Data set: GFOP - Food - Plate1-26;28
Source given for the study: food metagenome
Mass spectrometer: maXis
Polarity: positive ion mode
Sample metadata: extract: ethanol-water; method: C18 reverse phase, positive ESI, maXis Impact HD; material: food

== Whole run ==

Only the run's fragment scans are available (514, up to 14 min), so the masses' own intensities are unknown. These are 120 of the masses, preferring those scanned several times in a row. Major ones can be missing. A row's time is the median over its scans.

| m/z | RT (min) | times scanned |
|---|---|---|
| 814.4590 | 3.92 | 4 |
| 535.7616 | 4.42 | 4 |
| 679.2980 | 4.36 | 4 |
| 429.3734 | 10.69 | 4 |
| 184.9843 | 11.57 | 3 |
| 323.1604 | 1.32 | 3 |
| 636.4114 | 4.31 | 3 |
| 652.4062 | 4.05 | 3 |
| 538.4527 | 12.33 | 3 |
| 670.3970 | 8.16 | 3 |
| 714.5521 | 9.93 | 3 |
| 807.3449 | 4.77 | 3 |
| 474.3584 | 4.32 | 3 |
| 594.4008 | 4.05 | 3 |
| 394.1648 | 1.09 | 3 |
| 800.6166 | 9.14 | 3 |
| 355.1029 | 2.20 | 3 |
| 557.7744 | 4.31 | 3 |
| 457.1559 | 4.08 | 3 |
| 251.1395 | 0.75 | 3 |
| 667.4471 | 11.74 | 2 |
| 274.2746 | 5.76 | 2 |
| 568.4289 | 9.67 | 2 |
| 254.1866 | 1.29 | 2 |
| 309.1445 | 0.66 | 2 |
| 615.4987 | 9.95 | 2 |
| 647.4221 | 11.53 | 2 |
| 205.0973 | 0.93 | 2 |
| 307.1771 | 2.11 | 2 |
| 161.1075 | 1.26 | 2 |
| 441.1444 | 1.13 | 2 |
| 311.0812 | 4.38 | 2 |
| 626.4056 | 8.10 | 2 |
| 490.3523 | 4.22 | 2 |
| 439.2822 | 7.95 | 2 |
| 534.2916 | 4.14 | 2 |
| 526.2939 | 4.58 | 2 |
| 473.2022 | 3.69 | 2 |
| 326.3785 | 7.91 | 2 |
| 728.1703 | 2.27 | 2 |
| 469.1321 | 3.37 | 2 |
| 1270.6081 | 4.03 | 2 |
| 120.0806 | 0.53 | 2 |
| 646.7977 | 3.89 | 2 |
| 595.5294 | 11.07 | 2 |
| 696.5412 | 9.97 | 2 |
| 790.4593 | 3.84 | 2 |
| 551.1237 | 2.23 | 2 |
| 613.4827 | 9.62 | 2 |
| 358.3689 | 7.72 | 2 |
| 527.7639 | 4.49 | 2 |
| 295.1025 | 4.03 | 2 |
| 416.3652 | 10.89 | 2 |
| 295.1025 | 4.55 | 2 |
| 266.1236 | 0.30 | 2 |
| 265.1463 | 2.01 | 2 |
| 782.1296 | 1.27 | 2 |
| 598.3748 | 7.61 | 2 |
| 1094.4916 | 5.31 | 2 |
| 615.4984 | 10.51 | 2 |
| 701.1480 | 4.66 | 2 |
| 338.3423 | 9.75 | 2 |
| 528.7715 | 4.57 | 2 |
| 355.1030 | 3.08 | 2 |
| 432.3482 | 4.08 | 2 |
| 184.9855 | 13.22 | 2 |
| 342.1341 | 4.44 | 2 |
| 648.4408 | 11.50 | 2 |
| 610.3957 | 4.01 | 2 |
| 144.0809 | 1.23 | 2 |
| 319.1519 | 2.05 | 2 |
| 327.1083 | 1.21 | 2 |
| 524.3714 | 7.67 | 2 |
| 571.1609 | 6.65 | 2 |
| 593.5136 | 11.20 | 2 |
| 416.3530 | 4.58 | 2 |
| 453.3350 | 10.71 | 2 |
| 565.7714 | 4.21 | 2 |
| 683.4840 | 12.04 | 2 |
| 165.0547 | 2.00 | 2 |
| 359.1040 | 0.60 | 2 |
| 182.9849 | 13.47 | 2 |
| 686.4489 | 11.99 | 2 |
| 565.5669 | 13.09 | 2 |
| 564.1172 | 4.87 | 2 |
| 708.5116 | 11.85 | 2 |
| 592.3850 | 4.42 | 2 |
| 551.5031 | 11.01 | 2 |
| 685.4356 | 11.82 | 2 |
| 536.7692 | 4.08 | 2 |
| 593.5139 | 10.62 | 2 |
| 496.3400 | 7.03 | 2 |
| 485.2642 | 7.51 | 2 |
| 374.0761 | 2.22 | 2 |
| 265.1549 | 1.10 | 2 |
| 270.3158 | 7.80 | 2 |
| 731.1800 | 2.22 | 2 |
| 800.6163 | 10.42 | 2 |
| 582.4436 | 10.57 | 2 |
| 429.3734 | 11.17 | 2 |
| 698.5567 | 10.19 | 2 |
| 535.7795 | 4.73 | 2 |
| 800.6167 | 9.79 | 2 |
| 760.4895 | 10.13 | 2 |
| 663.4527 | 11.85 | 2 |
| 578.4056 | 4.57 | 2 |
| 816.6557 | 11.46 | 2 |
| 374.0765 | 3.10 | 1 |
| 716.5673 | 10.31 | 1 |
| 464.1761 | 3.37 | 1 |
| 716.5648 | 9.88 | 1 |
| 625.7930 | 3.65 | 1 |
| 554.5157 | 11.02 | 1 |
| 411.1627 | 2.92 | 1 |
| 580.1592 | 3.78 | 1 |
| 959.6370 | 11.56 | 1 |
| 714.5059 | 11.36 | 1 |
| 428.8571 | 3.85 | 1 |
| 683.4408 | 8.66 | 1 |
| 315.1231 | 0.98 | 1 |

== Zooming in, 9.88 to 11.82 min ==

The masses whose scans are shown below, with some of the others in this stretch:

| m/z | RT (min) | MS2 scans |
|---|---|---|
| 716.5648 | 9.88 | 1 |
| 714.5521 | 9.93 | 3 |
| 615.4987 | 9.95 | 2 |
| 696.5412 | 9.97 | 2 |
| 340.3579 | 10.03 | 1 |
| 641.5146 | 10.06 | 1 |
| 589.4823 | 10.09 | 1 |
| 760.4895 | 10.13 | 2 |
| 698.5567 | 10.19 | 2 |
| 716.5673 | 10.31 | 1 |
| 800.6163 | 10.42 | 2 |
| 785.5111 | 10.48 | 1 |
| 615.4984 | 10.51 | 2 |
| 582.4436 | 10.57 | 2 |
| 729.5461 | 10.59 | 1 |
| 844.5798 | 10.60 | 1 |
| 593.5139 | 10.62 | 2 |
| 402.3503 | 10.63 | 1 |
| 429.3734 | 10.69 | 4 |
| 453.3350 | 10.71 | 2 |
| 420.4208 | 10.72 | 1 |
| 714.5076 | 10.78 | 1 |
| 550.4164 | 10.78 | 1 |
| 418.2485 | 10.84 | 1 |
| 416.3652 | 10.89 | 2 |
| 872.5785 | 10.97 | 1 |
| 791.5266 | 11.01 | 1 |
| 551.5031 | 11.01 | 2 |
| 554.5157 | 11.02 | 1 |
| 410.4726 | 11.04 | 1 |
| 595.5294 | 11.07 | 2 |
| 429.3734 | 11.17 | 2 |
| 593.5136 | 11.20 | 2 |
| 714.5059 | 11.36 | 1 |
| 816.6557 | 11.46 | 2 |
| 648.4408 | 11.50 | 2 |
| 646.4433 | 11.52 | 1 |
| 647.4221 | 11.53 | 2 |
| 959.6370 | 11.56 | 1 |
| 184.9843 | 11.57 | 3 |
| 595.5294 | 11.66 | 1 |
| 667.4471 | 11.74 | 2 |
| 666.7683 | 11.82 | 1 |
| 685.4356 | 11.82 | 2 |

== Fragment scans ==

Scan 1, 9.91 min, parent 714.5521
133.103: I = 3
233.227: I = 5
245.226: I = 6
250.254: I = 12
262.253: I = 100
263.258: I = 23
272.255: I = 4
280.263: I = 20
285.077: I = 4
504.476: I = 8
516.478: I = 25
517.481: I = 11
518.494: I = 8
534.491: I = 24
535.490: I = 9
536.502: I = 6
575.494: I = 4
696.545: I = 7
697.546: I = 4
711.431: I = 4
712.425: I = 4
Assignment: A weak lead: HexCer 34:2;O3, C40H75NO9, [M+H]+. (p = 0.52).
Assigned peaks:
- m/z 245.226 C18H29+
- m/z 262.253 C18H32N+
- m/z 280.263 C18H34NO+
- m/z 504.476 C33H62NO2+
- m/z 516.478 C34H62NO2+ loss of C6H14O7
- m/z 518.494 C34H64NO2+ loss of C6H12O7
- m/z 536.502 C34H66NO3+ loss of C6H10O6

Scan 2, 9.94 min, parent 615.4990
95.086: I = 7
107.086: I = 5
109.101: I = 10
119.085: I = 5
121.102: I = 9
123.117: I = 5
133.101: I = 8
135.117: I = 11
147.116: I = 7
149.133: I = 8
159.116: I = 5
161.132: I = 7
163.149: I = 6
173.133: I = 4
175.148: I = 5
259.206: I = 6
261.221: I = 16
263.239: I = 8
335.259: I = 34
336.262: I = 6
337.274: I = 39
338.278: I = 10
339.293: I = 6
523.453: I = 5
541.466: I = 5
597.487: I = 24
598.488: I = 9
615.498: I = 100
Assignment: Tentative composition C39H67O5+.
Assigned peaks:
- m/z 95.086 C7H11+
- m/z 107.086 C8H11+
- m/z 109.101 C8H13+
- m/z 119.085 C9H11+
- m/z 121.102 C9H13+
- m/z 123.117 C9H15+
- m/z 133.101 C10H13+
- m/z 135.117 C10H15+
- m/z 147.116 C11H15+
- m/z 149.133 C11H17+
- m/z 159.116 C12H15+
- m/z 161.132 C12H17+
- m/z 163.149 C12H19+
- m/z 173.133 C13H17+
- m/z 175.148 C13H19+
- m/z 259.206 C18H27O+
- m/z 261.221 C18H29O+
- m/z 335.259 C21H35O3+
- m/z 337.274 C21H37O3+
- m/z 597.487 C39H65O4+ loss of H2O
- m/z 615.498 precursor

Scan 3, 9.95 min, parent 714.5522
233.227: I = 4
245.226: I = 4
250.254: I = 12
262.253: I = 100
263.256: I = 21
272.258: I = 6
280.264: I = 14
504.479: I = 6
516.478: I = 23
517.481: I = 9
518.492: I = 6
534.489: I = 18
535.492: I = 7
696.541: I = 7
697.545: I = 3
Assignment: A weak lead: HexCer 34:2;O3, C40H75NO9, [M+H]+. (p = 0.53).
Assigned peaks:
- m/z 233.227 C17H29+
- m/z 250.254 C17H32N+
- m/z 262.253 C18H32N+
- m/z 272.258 C16H34NO2+
- m/z 280.264 C18H34NO+
- m/z 504.479 C33H62NO2+
- m/z 516.478 C34H62NO2+ loss of C6H14O7
- m/z 518.492 C34H64NO2+ loss of C6H12O7
- m/z 534.489 C34H64NO3+ loss of C6H12O6
- m/z 696.541 C40H74NO8+ loss of H2O

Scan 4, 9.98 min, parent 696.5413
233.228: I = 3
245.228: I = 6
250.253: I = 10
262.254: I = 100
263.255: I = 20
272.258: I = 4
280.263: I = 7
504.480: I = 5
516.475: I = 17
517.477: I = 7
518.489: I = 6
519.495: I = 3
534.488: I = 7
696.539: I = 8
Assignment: Elutes with scan 1, and the two masses fit one molecule, C40H75NO9, as [M+H]+ there and [M+H-H2O]+ here. That would make the ion C40H74NO8+.
Assigned peaks:
- m/z 250.253 C17H32N+
- m/z 262.254 C18H32N+
- m/z 272.258 C16H34NO2+
- m/z 280.263 C18H34NO+
- m/z 534.488 C34H64NO3+ loss of C6H10O5
- m/z 696.539 precursor

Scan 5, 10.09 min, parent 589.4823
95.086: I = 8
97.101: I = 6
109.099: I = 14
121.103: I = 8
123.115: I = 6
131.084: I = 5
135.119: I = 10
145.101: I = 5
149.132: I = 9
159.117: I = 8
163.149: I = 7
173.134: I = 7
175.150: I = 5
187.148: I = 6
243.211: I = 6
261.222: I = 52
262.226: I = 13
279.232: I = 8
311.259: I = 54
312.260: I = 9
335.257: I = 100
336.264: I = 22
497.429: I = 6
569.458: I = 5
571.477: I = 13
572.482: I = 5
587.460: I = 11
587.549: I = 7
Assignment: C37H65O5+; most likely C37H64O5 as [M+H]+. No structure assigned. (p = 0.97).
Assigned peaks:
- m/z 95.086 C7H11+
- m/z 97.101 C7H13+
- m/z 145.101 C11H13+
- m/z 149.132 C11H17+
- m/z 159.117 C12H15+
- m/z 163.149 C12H19+
- m/z 187.148 C14H19+
- m/z 243.211 C18H27+
- m/z 279.232 C18H31O2+
- m/z 311.259 C19H35O3+
- m/z 335.257 C21H35O3+

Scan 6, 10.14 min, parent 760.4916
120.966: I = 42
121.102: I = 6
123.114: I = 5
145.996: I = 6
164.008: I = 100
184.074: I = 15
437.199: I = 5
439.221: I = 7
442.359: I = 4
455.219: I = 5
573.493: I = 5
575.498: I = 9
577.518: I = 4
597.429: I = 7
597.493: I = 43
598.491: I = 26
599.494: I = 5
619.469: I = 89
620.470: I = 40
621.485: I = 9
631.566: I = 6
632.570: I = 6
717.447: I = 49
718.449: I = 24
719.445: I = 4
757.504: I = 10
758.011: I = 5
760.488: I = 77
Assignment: The ion is C41H72NNaO8P+. (p = 0.98).
Assigned peaks:
- m/z 121.102 C9H13+
- m/z 164.008 C2H8NNaO4P+
- m/z 439.221 C21H37NaO6P+
- m/z 455.219 C23H36O7P+
- m/z 619.469 C39H64NaO4+ loss of C2H8NO4P
- m/z 717.447 C39H67NaO8P+ loss of C2H5N
- m/z 760.488 precursor

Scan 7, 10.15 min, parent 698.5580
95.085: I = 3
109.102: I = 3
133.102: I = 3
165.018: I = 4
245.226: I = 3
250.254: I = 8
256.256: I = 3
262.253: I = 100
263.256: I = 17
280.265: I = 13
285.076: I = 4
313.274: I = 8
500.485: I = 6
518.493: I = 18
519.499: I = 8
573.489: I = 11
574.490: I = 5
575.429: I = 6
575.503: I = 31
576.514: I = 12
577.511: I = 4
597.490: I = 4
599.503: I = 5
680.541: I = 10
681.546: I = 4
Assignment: A weak lead: HexCer 34:2;O2, C40H75NO8, [M+H]+. (p = 0.60).
Assigned peaks:
- m/z 262.253 C18H32N+
- m/z 313.274 C19H37O3+
- m/z 518.493 C34H64NO2+ loss of C6H12O6
- m/z 573.489 C37H65O4+
- m/z 575.503 C37H67O4+ loss of C3H9NO4
- m/z 597.490 C39H65O4+
- m/z 599.503 C39H67O4+

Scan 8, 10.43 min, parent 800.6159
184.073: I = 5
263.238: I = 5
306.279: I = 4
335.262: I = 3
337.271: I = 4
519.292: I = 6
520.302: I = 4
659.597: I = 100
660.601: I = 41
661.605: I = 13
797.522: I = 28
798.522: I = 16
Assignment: The ion is C45H87NO8P+. This scan alone may not settle the call. (p = 0.98).
Assigned peaks:
- m/z 184.073 C5H15NO4P+
- m/z 659.597 C43H79O4+ loss of C2H8NO4P

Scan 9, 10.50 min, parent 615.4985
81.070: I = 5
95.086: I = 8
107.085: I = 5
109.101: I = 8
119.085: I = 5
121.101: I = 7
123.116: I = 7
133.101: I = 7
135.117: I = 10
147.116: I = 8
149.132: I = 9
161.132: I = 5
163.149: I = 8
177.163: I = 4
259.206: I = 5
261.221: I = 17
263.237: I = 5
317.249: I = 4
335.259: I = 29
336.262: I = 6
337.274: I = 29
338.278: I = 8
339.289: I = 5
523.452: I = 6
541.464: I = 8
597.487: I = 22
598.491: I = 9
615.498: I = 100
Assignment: The ion is C39H67O5+. (p = 1.00).
Assigned peaks:
- m/z 81.070 C6H9+
- m/z 95.086 C7H11+
- m/z 107.085 C8H11+
- m/z 109.101 C8H13+
- m/z 119.085 C9H11+
- m/z 121.101 C9H13+
- m/z 123.116 C9H15+
- m/z 133.101 C10H13+
- m/z 135.117 C10H15+
- m/z 147.116 C11H15+
- m/z 149.132 C11H17+
- m/z 161.132 C12H17+
- m/z 163.149 C12H19+
- m/z 177.163 C13H21+
- m/z 259.206 C18H27O+
- m/z 261.221 C18H29O+
- m/z 263.237 C18H31O+
- m/z 335.259 C21H35O3+
- m/z 337.274 C21H37O3+
- m/z 339.289 C21H39O3+
- m/z 523.452 C36H59O2+ loss of C3H8O3
- m/z 597.487 C39H65O4+ loss of H2O
- m/z 615.498 precursor

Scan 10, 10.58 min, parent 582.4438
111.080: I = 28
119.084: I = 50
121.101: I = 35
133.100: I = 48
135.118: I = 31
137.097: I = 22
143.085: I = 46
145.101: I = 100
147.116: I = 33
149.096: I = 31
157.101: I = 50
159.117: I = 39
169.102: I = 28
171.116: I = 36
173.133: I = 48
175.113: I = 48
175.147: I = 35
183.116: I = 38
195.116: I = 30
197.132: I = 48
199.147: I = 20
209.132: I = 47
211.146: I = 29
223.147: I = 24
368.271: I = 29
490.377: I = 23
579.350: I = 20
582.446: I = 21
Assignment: Small ions: 173.133 C13H17+, 159.117 C12H15+, 157.101 C12H13+, 149.096 C10H13O+, 147.116 C11H15+, 145.101 C11H13+, 121.101 C9H13+, 111.080 C7H11O+.

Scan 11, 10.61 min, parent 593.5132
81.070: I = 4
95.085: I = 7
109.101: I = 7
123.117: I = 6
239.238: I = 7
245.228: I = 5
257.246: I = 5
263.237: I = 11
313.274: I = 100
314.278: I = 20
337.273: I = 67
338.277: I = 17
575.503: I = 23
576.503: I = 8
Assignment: Tentative composition C37H69O5+.
Assigned peaks:
- m/z 95.085 C7H11+
- m/z 109.101 C8H13+
- m/z 123.117 C9H15+
- m/z 239.238 C16H31O+
- m/z 263.237 C18H31O+
- m/z 313.274 C19H37O3+
- m/z 337.273 C21H37O3+
- m/z 575.503 C37H67O4+ loss of H2O

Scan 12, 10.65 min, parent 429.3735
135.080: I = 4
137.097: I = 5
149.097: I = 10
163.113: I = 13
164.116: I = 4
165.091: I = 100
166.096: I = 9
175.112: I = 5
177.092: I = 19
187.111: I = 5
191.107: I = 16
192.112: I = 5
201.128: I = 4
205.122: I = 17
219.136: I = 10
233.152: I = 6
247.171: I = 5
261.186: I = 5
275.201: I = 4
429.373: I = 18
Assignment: C29H49O2+; most likely C29H48O2 as [M+H]+. No structure assigned. (p = 0.73).
Assigned peaks:
- m/z 135.080 C9H11O+
- m/z 137.097 C9H13O+
- m/z 165.091 C10H13O2+
- m/z 175.112 C12H15O+
- m/z 187.111 C13H15O+
- m/z 191.107 C12H15O2+
- m/z 201.128 C14H17O+
- m/z 205.122 C13H17O2+
- m/z 429.373 precursor

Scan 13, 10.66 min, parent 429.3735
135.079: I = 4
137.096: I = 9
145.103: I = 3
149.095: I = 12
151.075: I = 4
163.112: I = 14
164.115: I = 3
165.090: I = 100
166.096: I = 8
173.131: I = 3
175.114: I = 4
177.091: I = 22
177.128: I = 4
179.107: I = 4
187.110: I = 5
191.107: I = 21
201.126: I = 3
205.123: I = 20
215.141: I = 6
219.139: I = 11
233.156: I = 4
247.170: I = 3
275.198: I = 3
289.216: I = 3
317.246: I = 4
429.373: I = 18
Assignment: The ion is C29H49O2+. (p = 0.98).
Chance of each structure for C29H48O2 [M+H]+:
- 0.26 Cc1c(C)c2c(c(C)c1O)CCC(C)(C=CCC(C)CCCC(C)CCCC(C)C)O2
- 0.74 not listed
Assigned peaks:
- m/z 137.096 C9H13O+
- m/z 149.095 C10H13O+
- m/z 151.075 C9H11O2+
- m/z 163.112 C11H15O+
- m/z 165.090 C10H13O2+
- m/z 177.091 C11H13O2+
- m/z 179.107 C11H15O2+
- m/z 191.107 C12H15O2+
- m/z 205.123 C13H17O2+
- m/z 429.373 precursor

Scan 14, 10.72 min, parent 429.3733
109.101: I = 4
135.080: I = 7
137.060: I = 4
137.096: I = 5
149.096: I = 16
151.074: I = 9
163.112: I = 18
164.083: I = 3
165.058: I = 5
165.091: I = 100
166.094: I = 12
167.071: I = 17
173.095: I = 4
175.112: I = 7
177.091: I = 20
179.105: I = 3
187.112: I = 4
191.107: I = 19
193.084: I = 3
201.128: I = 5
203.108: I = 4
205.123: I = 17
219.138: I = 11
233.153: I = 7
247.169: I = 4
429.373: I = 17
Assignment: Tentative composition C29H49O2+. (p = 0.58).
Assigned peaks:
- m/z 135.080 C9H11O+
- m/z 137.060 C8H9O2+
- m/z 137.096 C9H13O+
- m/z 149.096 C10H13O+
- m/z 163.112 C11H15O+
- m/z 165.091 C10H13O2+
- m/z 175.112 C12H15O+
- m/z 177.091 C11H13O2+
- m/z 191.107 C12H15O2+
- m/z 205.123 C13H17O2+
- m/z 219.138 C14H19O2+
- m/z 233.153 C15H21O2+ loss of C14H28
- m/z 247.169 C16H23O2+ loss of C13H26
- m/z 429.373 precursor

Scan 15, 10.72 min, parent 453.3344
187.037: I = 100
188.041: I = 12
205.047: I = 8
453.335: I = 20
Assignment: Tentative composition C28H46NaO3+. (p = 0.58).
Chance of each structure for C28H46O3 [M+Na]+:
- 0.11 Cc1c(O)cc2c(c1C=O)OC(C)(CCCC(C)CCCC(C)CCCC(C)C)CC2
- 0.10 Cc1cc(O)c(C=O)c2c1OC(C)(CCCC(C)CCCC(C)CCCC(C)C)CC2
- 0.06 CC(=O)c1c(O)ccc2c1OC(C)(CCCC(C)CCCC(C)CCCC(C)C)CC2
- 0.04 CC(=O)c1cc2c(cc1O)OC(C)(CCCC(C)CCCC(C)CCCC(C)C)CC2
- 0.69 not listed
Assigned peaks:
- m/z 187.037 C9H8NaO3+
- m/z 453.335 precursor

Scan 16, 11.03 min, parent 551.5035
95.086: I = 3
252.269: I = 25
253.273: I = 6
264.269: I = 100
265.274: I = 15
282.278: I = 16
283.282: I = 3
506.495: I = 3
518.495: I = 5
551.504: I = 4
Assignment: Tentative composition C35H67O4+. This scan alone may not settle the call. Some main peaks are unassigned, so the spectrum may be mixed.

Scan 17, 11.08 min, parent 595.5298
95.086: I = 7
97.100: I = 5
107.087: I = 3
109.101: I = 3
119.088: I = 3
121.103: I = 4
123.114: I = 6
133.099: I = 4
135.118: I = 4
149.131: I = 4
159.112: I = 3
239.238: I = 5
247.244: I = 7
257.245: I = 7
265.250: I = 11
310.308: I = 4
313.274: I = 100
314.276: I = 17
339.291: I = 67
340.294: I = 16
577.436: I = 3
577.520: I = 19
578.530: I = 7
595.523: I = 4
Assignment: Losses from the precursor: H2O to 577.520. Small ions: 95.086 C7H11+.

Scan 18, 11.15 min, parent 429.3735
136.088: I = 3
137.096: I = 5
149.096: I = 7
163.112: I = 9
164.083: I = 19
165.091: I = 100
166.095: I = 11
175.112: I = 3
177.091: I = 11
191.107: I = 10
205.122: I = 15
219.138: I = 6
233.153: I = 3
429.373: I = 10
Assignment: C29H49O2+; most likely C29H48O2 as [M+H]+. No structure assigned. (p = 0.74).
Assigned peaks:
- m/z 137.096 C9H13O+
- m/z 149.096 C10H13O+
- m/z 163.112 C11H15O+
- m/z 164.083 C10H12O2+•
- m/z 165.091 C10H13O2+
- m/z 177.091 C11H13O2+
- m/z 191.107 C12H15O2+
- m/z 205.122 C13H17O2+
- m/z 219.138 C14H19O2+
- m/z 429.373 precursor

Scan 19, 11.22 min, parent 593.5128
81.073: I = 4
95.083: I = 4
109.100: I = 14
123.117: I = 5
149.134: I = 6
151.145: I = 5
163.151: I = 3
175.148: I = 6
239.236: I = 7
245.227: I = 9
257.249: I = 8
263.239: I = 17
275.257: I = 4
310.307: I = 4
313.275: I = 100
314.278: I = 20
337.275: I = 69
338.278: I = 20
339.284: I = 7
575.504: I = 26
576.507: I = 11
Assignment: The ion is C37H69O5+.

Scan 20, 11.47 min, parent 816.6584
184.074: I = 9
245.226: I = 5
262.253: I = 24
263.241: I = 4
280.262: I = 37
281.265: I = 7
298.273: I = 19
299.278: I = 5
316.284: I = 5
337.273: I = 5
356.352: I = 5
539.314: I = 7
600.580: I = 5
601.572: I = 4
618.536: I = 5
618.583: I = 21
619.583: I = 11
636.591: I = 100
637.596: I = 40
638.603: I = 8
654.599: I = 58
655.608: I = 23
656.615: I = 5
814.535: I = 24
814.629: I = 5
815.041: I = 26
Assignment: A weak lead: HexCer 40:1;O4, C46H89NO10, [M+H]+.

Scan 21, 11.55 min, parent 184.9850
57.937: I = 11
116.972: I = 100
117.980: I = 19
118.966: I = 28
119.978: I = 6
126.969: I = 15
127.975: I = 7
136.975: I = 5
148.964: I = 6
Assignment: Reads as inorganic or metal-containing ion. (p = 0.80)

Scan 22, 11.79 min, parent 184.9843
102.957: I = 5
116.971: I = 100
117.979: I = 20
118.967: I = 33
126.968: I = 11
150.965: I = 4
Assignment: Reads as inorganic or metal-containing ion. (p = 0.80)

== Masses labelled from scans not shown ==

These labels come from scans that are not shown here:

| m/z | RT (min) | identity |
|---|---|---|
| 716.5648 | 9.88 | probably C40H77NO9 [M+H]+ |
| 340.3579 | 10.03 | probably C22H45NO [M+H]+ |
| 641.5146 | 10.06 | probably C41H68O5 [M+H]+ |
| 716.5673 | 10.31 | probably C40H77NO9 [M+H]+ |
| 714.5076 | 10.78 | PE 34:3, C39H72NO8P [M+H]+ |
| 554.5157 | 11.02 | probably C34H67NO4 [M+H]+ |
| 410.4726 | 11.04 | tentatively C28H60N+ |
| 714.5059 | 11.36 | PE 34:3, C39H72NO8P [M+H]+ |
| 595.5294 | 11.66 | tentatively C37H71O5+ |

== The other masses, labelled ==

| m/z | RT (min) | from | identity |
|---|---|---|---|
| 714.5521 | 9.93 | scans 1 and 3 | tentatively HexCer 34:2;O3, C40H75NO9 [M+H]+ |
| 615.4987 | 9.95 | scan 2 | tentatively C39H67O5+ |
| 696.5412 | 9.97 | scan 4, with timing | probably [M+H-H2O]+ of the molecule that gives 714.5521 (tentatively HexCer 34:2;O3) |
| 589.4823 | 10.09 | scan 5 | probably C37H64O5 [M+H]+ |
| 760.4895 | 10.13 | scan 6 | C41H72NNaO8P+ |
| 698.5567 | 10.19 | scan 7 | tentatively HexCer 34:2;O2, C40H75NO8 [M+H]+ |
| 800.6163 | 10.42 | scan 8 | probably C45H87NO8P+ |
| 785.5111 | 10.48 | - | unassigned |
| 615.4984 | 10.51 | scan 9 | C39H67O5+ |
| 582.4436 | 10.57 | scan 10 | unassigned |
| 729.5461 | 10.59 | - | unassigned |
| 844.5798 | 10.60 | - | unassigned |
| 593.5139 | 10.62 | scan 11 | tentatively C37H69O5+ |
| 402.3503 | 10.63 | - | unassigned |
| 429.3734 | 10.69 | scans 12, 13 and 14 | probably C29H48O2 [M+H]+ |
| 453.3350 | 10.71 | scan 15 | tentatively C28H46NaO3+ |
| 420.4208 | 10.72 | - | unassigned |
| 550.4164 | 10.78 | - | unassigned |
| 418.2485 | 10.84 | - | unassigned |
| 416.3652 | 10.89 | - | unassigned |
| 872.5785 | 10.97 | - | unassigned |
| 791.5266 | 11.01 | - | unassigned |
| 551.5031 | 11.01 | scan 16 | tentatively C35H67O4+ (the spectrum may be mixed) |
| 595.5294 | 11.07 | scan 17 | unassigned |
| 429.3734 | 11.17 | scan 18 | probably C29H48O2 [M+H]+ |
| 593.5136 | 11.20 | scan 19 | probably C37H69O5+ |
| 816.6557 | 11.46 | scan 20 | tentatively HexCer 40:1;O4, C46H89NO10 [M+H]+ |
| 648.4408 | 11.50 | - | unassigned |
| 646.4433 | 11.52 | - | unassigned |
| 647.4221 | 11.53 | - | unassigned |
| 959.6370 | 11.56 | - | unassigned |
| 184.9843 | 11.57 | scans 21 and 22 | probably an inorganic or metal-containing ion |
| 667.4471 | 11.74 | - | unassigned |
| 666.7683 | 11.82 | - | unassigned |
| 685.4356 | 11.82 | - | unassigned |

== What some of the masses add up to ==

- At 9.93 min, 2 masses probably come from one molecule, tentatively HexCer 34:2;O3 (C40H75NO9): 714.5521 [M+H]+ and 696.5412 [M+H-H2O]+.